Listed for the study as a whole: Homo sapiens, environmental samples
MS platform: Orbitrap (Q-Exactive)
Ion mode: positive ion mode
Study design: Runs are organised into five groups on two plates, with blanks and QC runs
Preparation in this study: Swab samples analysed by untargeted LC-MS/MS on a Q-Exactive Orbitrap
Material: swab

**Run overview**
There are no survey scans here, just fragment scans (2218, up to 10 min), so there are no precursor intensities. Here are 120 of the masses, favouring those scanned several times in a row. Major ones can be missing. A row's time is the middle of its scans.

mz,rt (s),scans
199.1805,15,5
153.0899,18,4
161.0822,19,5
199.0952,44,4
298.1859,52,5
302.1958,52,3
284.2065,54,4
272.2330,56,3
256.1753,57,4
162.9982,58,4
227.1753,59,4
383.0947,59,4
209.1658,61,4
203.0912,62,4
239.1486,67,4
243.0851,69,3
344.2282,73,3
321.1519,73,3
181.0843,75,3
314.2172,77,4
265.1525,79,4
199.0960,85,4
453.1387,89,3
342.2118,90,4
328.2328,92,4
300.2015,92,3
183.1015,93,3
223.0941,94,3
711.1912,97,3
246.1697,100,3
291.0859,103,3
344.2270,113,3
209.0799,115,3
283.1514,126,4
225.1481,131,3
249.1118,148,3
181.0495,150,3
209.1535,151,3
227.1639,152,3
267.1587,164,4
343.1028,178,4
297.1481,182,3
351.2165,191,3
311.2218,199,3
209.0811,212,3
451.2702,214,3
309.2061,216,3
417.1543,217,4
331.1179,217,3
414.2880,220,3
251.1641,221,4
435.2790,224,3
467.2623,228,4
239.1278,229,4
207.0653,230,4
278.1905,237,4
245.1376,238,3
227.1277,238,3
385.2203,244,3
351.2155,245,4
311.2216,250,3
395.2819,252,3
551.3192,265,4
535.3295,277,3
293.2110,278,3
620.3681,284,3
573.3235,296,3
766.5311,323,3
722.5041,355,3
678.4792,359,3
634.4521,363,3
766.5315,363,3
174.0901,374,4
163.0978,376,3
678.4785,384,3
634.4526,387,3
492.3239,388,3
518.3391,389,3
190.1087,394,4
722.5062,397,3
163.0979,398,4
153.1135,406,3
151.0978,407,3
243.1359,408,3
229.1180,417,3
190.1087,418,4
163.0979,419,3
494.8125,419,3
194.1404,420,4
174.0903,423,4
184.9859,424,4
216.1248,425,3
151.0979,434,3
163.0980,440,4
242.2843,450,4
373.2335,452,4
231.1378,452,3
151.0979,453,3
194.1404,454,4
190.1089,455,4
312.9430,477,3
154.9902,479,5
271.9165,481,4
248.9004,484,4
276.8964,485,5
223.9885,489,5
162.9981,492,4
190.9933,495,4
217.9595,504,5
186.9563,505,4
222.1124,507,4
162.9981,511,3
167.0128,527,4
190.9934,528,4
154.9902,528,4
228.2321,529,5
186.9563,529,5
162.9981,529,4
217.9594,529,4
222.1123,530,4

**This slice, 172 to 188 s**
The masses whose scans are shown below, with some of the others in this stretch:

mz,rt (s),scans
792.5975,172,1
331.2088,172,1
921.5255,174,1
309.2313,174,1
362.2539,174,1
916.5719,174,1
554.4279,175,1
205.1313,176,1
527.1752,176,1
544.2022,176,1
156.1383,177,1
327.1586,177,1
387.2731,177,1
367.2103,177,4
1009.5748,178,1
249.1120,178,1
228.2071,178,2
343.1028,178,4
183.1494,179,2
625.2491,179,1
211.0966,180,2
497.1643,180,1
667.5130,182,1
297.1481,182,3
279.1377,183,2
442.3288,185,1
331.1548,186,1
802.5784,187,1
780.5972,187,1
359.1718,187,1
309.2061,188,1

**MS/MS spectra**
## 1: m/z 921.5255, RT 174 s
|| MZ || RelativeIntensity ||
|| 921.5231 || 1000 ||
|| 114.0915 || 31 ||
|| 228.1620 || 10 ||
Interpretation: Tentative composition C40H82NaO21+. This ion alone may not settle the call.

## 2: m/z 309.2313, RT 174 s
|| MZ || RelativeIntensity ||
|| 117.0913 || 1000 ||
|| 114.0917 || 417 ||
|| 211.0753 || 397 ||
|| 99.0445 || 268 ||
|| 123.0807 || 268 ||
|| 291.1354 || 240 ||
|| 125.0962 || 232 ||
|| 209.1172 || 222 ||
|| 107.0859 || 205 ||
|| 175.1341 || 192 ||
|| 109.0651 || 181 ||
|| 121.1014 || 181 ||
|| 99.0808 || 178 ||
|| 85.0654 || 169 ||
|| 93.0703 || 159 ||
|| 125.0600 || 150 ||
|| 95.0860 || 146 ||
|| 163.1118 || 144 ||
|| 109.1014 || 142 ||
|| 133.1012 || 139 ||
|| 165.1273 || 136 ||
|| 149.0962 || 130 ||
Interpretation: By mass alone: 121.1014 C9H13+, 117.0913 C6H13O2+, 109.1014 C8H13+, 109.0651 C7H9O+, 107.0859 C8H11+, 99.0808 C6H11O+, 99.0445 C5H7O2+, 95.0860 C7H11+, 93.0703 C7H9+, 85.0654 C5H9O+.

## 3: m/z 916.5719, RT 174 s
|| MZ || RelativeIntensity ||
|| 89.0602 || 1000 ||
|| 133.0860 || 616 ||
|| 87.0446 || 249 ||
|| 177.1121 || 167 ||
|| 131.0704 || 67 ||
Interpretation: [M+NH4]+ of C40H82O21, probably OCCOCCOCCOCCOCCOCCOCCOCCOCCOCCOCCOCCOCCOCCOCCOCCOCCOCCOCCOCCO.
Possible structures for C40H82O21 [M+NH4]+ (probability): 0.77 OCCOCCOCCOCCOCCOCCOCCOCCOCCOCCOCCOCCOCCOCCOCCOCCOCCOCCOCCOCCO; 0.23 not listed
Fragment ions: m/z 177.1121 C8H17O4+ (piece *CCOCCOCCOCCO); m/z 131.0704 C6H11O3+; m/z 89.0602 C4H9O2+ (piece *CCOCCO); m/z 87.0446 C4H7O2+

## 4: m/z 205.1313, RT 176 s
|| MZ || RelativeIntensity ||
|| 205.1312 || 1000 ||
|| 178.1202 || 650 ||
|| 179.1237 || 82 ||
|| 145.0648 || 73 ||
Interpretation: Tentative composition C10H18N2NaO+.
Fragment ions: m/z 205.1312 precursor; m/z 178.1202 C9H17NNaO+ (HCN lost)

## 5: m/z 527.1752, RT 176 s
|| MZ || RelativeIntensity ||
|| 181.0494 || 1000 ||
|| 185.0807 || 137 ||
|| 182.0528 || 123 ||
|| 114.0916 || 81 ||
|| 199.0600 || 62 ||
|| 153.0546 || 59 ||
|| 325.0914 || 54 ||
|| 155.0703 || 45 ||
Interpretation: Tentatively COc1cc(C(=O)OCC2OC(Oc3cc(OC)c(OC)c(OC)c3)C(O)C(O)C2O)cc(OC)c1O or a related isomer (C24H30O13, [M+H]+). Class: Tannins.
Possible structures for C24H30O13 [M+H]+ (probability): 0.12 COc1cc(C(=O)OCC2OC(Oc3cc(OC)c(OC)c(OC)c3)C(O)C(O)C2O)cc(OC)c1O; 0.04 COc1cc(OC)c(OC2OC(COC(=O)c3cc(OC)c(O)c(OC)c3)C(O)C(O)C2O)c(OC)c1 (in silico); 0.84 not listed
Fragment ions: m/z 325.0914 C15H17O8+; m/z 199.0600 C9H11O5+; m/z 185.0807 C9H13O4+; m/z 181.0494 C9H9O4+; m/z 155.0703 C8H11O3+; m/z 153.0546 C8H9O3+

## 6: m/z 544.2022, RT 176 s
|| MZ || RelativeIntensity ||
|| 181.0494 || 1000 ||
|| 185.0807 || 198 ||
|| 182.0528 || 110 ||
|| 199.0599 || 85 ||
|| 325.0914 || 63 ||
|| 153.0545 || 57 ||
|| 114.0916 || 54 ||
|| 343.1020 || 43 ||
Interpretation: Elutes with scan 5, and together they fit one molecule, C24H30O13, as [M+H]+ there and [M+NH4]+ here. Tentatively COc1cc(C(=O)OCC2OC(Oc3cc(OC)c(OC)c(OC)c3)C(O)C(O)C2O)cc(OC)c1O or a related isomer (C24H30O13, [M+NH4]+).
Possible structures for C24H30O13 [M+NH4]+ (probability): 0.38 COc1cc(C(=O)OCC2OC(Oc3cc(OC)c(OC)c(OC)c3)C(O)C(O)C2O)cc(OC)c1O; 0.62 not listed
Fragment ions: m/z 343.1020 C15H19O9+; m/z 325.0914 C15H17O8+; m/z 199.0599 C9H11O5+; m/z 185.0807 C9H13O4+; m/z 181.0494 C9H9O4+; m/z 153.0545 C8H9O3+

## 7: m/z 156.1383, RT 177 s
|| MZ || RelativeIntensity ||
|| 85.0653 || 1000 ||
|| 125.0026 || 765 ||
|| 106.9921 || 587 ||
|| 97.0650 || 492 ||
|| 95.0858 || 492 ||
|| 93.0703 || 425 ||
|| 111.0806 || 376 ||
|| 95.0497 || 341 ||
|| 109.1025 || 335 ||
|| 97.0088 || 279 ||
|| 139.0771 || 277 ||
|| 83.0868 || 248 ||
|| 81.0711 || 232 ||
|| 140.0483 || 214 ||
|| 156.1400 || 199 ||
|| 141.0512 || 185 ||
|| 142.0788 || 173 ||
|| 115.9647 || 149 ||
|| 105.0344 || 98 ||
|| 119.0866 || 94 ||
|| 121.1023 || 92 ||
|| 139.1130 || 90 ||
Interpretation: Composition C9H18NO+; not identified further.

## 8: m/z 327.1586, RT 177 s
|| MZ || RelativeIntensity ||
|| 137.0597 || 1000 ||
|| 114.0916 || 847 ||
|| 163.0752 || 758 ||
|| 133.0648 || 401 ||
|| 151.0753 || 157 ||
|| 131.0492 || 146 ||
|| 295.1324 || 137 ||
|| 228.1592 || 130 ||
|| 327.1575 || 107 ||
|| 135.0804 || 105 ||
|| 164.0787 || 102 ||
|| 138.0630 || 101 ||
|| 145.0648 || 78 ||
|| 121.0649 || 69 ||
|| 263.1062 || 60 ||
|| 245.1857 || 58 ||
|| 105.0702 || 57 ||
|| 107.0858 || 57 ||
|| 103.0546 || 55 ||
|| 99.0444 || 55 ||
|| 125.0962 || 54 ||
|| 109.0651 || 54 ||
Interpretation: Tentative composition C20H23O4+.
Fragment ions: m/z 327.1575 precursor; m/z 295.1324 C19H19O3+ (CH4O lost); m/z 263.1062 C18H15O2+; m/z 163.0752 C10H11O2+ (C10H12O2 lost); m/z 151.0753 C9H11O2+ (C11H12O2 lost); m/z 145.0648 C10H9O+ (C10H14O3 lost); m/z 137.0597 C8H9O2+ (C12H14O2 lost); m/z 133.0648 C9H9O+ (C11H14O3 lost); m/z 131.0492 C9H7O+ (C11H16O3 lost); m/z 125.0962 C8H13O+; m/z 121.0649 C8H9O+; m/z 109.0651 C7H9O+; m/z 107.0858 C8H11+; m/z 105.0702 C8H9+; m/z 103.0546 C8H7+; m/z 99.0444 C5H7O2+

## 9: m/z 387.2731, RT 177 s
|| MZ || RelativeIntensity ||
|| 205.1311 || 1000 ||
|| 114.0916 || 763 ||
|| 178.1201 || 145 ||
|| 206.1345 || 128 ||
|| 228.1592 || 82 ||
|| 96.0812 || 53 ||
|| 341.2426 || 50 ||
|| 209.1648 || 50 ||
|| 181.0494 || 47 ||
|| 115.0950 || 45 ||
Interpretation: Composition C20H36N4NaO2+; not identified further. A better scan would help confirm this.
Fragment ions: m/z 209.1648 C12H21N2O+ (C8H15N2NaO lost); m/z 205.1311 C10H18N2NaO+ (C10H18N2O lost); m/z 178.1201 C9H17NNaO+; m/z 114.0916 C6H12NO+; m/z 96.0812 C6H10N+

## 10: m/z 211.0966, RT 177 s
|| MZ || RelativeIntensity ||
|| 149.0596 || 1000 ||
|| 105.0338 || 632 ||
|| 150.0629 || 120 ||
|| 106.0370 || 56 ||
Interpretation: [M+H]+ of C11H14O4, probably 2-(2-Hydroxyethoxy)ethyl benzoate, O=C(OCCOCCO)c1ccccc1.
Possible structures for C11H14O4 [M+H]+ (probability): 0.76 2-(2-Hydroxyethoxy)ethyl benzoate, O=C(OCCOCCO)c1ccccc1; 0.24 not listed
Fragment ions: m/z 149.0596 C9H9O2+ (piece *CCOC(=O)c1ccccc1); m/z 105.0338 C7H5O+ benzoyl

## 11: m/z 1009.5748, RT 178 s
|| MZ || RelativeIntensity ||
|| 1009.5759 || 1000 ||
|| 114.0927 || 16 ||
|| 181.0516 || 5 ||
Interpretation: Tentative composition C44H90NaO23+. This ion alone may not settle the call.

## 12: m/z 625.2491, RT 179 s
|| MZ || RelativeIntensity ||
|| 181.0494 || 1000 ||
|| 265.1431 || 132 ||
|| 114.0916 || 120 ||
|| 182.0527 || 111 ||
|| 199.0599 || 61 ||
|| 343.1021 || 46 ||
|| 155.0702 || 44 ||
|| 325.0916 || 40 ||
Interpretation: Tentatively COc1cc(C(=O)OCC2OC(OC3CC4(C)COC(C)(C3)C4(O)C=CC(C)=CC(=O)O)C(O)C(O)C2O)cc(OC)c1O or a related isomer (C30H40O14, [M+H]+).
Fragment ions: m/z 343.1021 C15H19O9+; m/z 325.0916 C15H17O8+; m/z 265.1431 C15H21O4+; m/z 199.0599 C9H11O5+; m/z 181.0494 C9H9O4+; m/z 155.0702 C8H11O3+

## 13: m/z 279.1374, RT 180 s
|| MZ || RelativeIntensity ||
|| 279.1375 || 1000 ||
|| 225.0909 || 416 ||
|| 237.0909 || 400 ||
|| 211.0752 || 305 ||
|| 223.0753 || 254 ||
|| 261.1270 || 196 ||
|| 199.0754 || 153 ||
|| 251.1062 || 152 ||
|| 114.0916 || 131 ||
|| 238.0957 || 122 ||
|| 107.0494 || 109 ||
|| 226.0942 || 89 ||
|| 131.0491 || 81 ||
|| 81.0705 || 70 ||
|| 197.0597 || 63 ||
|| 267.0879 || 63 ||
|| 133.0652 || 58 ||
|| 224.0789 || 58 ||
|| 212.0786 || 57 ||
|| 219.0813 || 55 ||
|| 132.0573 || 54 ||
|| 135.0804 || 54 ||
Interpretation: Ion C19H19O2+, likely [M+H]+ of C19H18O2; structure open.
Possible structures for C19H18O2 [M+H]+ (probability): 0.21 Oc1ccc2cc1-c1cc(ccc1O)CCC=CC=CC2; 0.08 Oc1ccc2cc1Oc1ccc(cc1)CCC=CC=CC2; 0.71 not listed
Fragment ions: m/z 279.1375 precursor; m/z 261.1270 C19H17O+ (H2O lost); m/z 251.1062 C17H15O2+ (C2H4 lost); m/z 237.0909 C16H13O2+ (C3H6 lost); m/z 225.0909 C15H13O2+ (C4H6 lost); m/z 223.0753 C15H11O2+ (C4H8 lost); m/z 219.0813 C16H11O+ (C3H8O lost); m/z 211.0752 C14H11O2+ (C5H8 lost); m/z 199.0754 C13H11O2+ (C6H8 lost); m/z 197.0597 C13H9O2+ (C6H10 lost); m/z 133.0652 C9H9O+ (C10H10O lost); m/z 132.0573 C9H8O+•; m/z 131.0491 C9H7O+ (C10H12O lost); m/z 107.0494 C7H7O+ (C12H12O lost); m/z 81.0705 C6H9+ (C13H10O2 lost)

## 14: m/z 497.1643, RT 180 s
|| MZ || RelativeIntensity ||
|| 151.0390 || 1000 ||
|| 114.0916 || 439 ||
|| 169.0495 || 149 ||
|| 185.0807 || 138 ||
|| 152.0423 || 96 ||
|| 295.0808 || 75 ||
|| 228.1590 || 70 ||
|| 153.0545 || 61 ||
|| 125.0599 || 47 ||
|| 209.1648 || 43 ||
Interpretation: Tentatively COc1cc(C(=O)OCC2OC(Oc3cc(OC)c(OC)c(OC)c3)C(O)C(O)C2O)ccc1O or a related isomer (C23H28O12, [M+H]+).
Possible structures for C23H28O12 [M+H]+ (probability): 0.27 COc1cc(C(=O)OCC2OC(Oc3cc(OC)c(OC)c(OC)c3)C(O)C(O)C2O)ccc1O; 0.73 not listed
Fragment ions: m/z 295.0808 C14H15O7+; m/z 185.0807 C9H13O4+; m/z 169.0495 C8H9O4+; m/z 153.0545 C8H9O3+; m/z 151.0390 C8H7O3+; m/z 125.0599 C7H9O2+

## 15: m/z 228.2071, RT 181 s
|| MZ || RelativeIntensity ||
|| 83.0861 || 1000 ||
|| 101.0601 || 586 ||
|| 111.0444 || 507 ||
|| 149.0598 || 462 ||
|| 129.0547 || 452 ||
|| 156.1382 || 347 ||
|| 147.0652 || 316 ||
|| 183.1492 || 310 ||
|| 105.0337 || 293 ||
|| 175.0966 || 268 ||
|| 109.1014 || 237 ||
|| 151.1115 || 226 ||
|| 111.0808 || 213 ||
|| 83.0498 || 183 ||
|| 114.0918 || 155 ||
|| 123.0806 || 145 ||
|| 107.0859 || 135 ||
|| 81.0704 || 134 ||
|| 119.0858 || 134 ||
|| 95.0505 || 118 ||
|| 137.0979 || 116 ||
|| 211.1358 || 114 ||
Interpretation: Tentative composition C12H26N3O+. A better scan would help confirm this.
Fragment ions: m/z 183.1492 C10H19N2O+ (C2H7N lost); m/z 156.1382 C9H18NO+ (C3H8N2 lost); m/z 123.0806 C8H11O+; m/z 119.0858 C9H11+; m/z 114.0918 C6H12NO+ (C6H14N2 lost); m/z 111.0808 C7H11O+ (C5H15N3 lost); m/z 109.1014 C8H13+ (C4H13N3O lost); m/z 107.0859 C8H11+; m/z 105.0337 C7H5O+; m/z 83.0861 C6H11+ (C6H15N3O lost); m/z 83.0498 C5H7O+ (C7H19N3 lost); m/z 81.0704 C6H9+ (C6H17N3O lost)

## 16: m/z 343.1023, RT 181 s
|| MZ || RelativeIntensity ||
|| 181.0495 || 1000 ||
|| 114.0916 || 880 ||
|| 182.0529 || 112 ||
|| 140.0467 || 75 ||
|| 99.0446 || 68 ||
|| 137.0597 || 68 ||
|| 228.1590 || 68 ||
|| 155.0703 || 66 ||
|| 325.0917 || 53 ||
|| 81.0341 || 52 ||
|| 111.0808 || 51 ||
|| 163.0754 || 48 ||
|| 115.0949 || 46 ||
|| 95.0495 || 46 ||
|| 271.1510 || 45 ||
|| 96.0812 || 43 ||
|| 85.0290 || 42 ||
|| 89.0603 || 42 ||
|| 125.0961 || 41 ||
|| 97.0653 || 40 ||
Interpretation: Tentative composition C15H19O9+.
Fragment ions: m/z 325.0917 C15H17O8+ (H2O lost); m/z 181.0495 C9H9O4+ (C6H10O5 lost); m/z 163.0754 C10H11O2+ (C5H8O7 lost); m/z 155.0703 C8H11O3+ (C7H8O6 lost); m/z 137.0597 C8H9O2+; m/z 125.0961 C8H13O+; m/z 111.0808 C7H11O+; m/z 99.0446 C5H7O2+; m/z 97.0653 C6H9O+; m/z 95.0495 C6H7O+; m/z 89.0603 C4H9O2+; m/z 85.0290 C4H5O2+; m/z 81.0341 C5H5O+

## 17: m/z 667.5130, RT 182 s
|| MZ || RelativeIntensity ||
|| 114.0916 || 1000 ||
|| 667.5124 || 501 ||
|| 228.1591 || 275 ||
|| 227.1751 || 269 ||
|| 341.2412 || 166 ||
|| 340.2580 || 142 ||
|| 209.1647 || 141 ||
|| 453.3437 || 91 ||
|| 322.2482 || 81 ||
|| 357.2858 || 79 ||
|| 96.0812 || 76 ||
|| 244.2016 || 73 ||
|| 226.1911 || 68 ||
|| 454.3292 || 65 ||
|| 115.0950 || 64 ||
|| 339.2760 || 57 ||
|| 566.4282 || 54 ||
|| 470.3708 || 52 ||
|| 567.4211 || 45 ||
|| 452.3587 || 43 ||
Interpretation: Tentative composition C35H67N6O6+.
Possible structures for C35H66N6O6 [M+H]+ (probability): 0.12 CCCCC(=O)NCCCCCC(=O)NCCCCCC(=O)NCCCCCC(=O)NCCCCCC(=O)NCCCCCC(N)=O (in silico); 0.88 not listed
Fragment ions: m/z 667.5124 precursor; m/z 567.4211 C29H55N6O5+ (C6H12O lost); m/z 566.4282 C30H56N5O5+ (C5H11NO lost); m/z 470.3708 C24H48N5O4+ (C11H19NO2 lost); m/z 454.3292 C24H44N3O5+; m/z 453.3437 C24H45N4O4+; m/z 452.3587 C24H46N5O3+; m/z 357.2858 C18H37N4O3+; m/z 341.2412 C13H33N4O6+; m/z 340.2580 C16H32N6O2+•; m/z 339.2760 C18H35N4O2+; m/z 244.2016 C12H26N3O2+; m/z 228.1591 C12H22NO3+; m/z 227.1751 C12H23N2O2+; m/z 226.1911 C12H24N3O+; m/z 209.1647 C12H21N2O+; m/z 114.0916 C6H12NO+; m/z 96.0812 C6H10N+

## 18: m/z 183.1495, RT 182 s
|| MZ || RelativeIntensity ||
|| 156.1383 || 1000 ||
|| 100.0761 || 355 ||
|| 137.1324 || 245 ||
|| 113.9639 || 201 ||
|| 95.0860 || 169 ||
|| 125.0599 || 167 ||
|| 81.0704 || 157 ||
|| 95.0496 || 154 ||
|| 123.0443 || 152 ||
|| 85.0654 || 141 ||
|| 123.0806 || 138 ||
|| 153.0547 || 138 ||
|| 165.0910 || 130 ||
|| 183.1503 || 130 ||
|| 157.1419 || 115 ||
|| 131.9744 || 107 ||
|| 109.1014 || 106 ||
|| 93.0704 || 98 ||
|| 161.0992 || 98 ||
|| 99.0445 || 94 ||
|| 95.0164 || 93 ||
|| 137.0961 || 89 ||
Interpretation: Ion C10H19N2O+, likely [M+H]+ of C10H18N2O; structure open. A better scan would help confirm this.
Fragment ions: m/z 183.1503 precursor; m/z 156.1383 C9H18NO+ (HCN lost); m/z 137.0961 C9H13O+ (CH6N2 lost); m/z 123.0806 C8H11O+ (C2H8N2 lost); m/z 109.1014 C8H13+ (C2H6N2O lost); m/z 100.0761 C5H10NO+ (C5H9N lost); m/z 95.0860 C7H11+ (C3H8N2O lost); m/z 95.0496 C6H7O+ (C4H12N2 lost); m/z 93.0704 C7H9+ (C3H10N2O lost); m/z 85.0654 C5H9O+ (C5H10N2 lost); m/z 81.0704 C6H9+ (C4H10N2O lost)

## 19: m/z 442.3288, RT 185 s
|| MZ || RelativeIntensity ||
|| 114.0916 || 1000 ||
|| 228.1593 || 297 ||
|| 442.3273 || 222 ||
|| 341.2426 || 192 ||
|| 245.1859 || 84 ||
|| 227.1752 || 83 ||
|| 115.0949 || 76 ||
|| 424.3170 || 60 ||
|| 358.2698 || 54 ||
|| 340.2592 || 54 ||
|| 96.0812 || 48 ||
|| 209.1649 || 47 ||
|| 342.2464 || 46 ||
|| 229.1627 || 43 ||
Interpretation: Ion C23H44N3O5+, likely [M+H]+ of C23H43N3O5; structure open.
Fragment ions: m/z 442.3273 precursor; m/z 424.3170 C23H42N3O4+ (H2O lost); m/z 358.2698 C18H36N3O4+ (C5H8O lost); m/z 341.2426 C18H33N2O4+ (C5H11NO lost); m/z 340.2592 C18H34N3O3+ (C5H10O2 lost); m/z 245.1859 C12H25N2O3+ (C11H19NO2 lost); m/z 228.1593 C12H22NO3+; m/z 227.1752 C12H23N2O2+; m/z 209.1649 C12H21N2O+; m/z 114.0916 C6H12NO+; m/z 96.0812 C6H10N+

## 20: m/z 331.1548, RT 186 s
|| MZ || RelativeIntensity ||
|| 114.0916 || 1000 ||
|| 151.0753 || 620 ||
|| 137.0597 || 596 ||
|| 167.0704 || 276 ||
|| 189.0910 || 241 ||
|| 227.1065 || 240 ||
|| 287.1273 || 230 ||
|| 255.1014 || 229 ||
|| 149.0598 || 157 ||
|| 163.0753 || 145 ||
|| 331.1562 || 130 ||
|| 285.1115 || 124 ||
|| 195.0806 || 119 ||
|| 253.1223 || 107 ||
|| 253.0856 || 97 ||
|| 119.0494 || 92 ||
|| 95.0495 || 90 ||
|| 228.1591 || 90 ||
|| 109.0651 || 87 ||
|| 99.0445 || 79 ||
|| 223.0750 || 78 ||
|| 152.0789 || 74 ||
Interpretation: Ion C19H23O5+, likely [M+H]+ of C19H22O5; structure open.
Fragment ions: m/z 331.1562 precursor; m/z 287.1273 C17H19O4+ (C2H4O lost); m/z 285.1115 C17H17O4+ (C2H6O lost); m/z 255.1014 C16H15O3+ (C3H8O2 lost); m/z 253.1223 C17H17O2+ (C2H6O3 lost); m/z 253.0856 C16H13O3+; m/z 227.1065 C15H15O2+ (C4H8O3 lost); m/z 195.0806 C14H11O+ (C5H12O4 lost); m/z 189.0910 C12H13O2+ (C7H10O3 lost); m/z 167.0704 C9H11O3+ (C10H12O2 lost); m/z 163.0753 C10H11O2+ (C9H12O3 lost); m/z 151.0753 C9H11O2+ (C10H12O3 lost); m/z 149.0598 C9H9O2+ (C10H14O3 lost); m/z 137.0597 C8H9O2+ (C11H14O3 lost); m/z 119.0494 C8H7O+; m/z 109.0651 C7H9O+; m/z 99.0445 C5H7O2+; m/z 95.0495 C6H7O+

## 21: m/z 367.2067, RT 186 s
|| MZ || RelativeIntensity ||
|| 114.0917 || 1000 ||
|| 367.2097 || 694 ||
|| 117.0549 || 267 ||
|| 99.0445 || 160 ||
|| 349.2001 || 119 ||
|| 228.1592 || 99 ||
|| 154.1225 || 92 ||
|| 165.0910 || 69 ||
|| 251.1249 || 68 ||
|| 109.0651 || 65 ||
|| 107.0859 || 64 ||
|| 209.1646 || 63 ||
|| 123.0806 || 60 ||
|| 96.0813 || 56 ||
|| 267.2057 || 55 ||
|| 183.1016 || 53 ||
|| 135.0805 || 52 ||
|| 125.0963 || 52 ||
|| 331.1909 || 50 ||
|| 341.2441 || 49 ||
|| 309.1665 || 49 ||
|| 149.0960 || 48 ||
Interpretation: Tentative composition C18H32NaO6+. A better scan would help confirm this.

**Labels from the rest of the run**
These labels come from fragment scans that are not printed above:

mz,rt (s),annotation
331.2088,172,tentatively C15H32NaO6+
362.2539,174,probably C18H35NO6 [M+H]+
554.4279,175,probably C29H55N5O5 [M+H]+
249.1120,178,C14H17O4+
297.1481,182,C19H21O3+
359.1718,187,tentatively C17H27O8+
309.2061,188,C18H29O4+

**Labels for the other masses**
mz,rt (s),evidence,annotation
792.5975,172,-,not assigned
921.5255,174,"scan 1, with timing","probably [M+Na]+ of the molecule that gives 916.5719 (C40H82O21), usually a lab contaminant"
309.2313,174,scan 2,not assigned
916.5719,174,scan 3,"likely OCCOCCOCCOCCOCCOCCOCCOCCOCCOCCOCCOCCOCCOCCOCCOCCOCCOCCOCCOCCO, C40H82O21 [M+NH4]+, usually a lab contaminant"
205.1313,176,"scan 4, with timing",probably [M+Na]+ of the molecule that gives 183.1494 (C10H18N2O)
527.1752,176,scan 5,"tentatively COc1cc(C(=O)OCC2OC(Oc3cc(OC)c(OC)c(OC)c3)C(O)C(O)C2O)cc(OC)c1O or an isomer, C24H30O13 [M+H]+"
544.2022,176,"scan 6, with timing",probably [M+NH4]+ of the molecule that gives 527.1752 (C24H30O13)
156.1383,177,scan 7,probably C9H18NO+
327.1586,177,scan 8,tentatively C20H23O4+
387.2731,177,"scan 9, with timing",probably [2M+Na]+ of the molecule that gives 183.1494 (C10H18N2O)
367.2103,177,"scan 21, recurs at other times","tentatively C18H32NaO6+ (perhaps background, or a peak's tail)"
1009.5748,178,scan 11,tentatively C44H90NaO23+
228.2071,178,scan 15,tentatively C12H26N3O+
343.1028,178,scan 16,tentatively C15H19O9+
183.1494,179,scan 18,probably C10H18N2O [M+H]+
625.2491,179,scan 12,"tentatively COc1cc(C(=O)OCC2OC(OC3CC4(C)COC(C)(C3)C4(O)C=CC(C)=CC(=O)O)C(O)C(O)C2O)cc(OC)c1O or an isomer, C30H40O14 [M+H]+"
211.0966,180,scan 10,"likely 2-(2-Hydroxyethoxy)ethyl benzoate, C11H14O4 [M+H]+, usually a lab contaminant"
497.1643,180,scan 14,"tentatively COc1cc(C(=O)OCC2OC(Oc3cc(OC)c(OC)c(OC)c3)C(O)C(O)C2O)ccc1O or an isomer, C23H28O12 [M+H]+"
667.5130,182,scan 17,tentatively C35H67N6O6+
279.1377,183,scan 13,probably C19H18O2 [M+H]+
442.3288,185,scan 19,probably C23H43N3O5 [M+H]+
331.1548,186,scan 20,probably C19H22O5 [M+H]+
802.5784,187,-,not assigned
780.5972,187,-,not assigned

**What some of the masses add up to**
- At 174 s, 2 masses probably come from one molecule, likely OCCOCCOCCOCCOCCOCCOCCOCCOCCOCCOCCOCCOCCOCCOCCOCCOCCOCCOCCOCCO (C40H82O21), usually a lab contaminant: 916.5719 [M+NH4]+ and 921.5255 [M+Na]+.
- At 176 s, 2 masses probably come from one molecule, tentatively COc1cc(C(=O)OCC2OC(Oc3cc(OC)c(OC)c(OC)c3)C(O)C(O)C2O)cc(OC)c1O or an isomer (C24H30O13): 527.1752 [M+H]+ and 544.2022 [M+NH4]+.
- At 179 s, 3 masses probably come from one molecule, C10H18N2O: 183.1494 [M+H]+, 205.1313 [M+Na]+ and 387.2731 [2M+Na]+.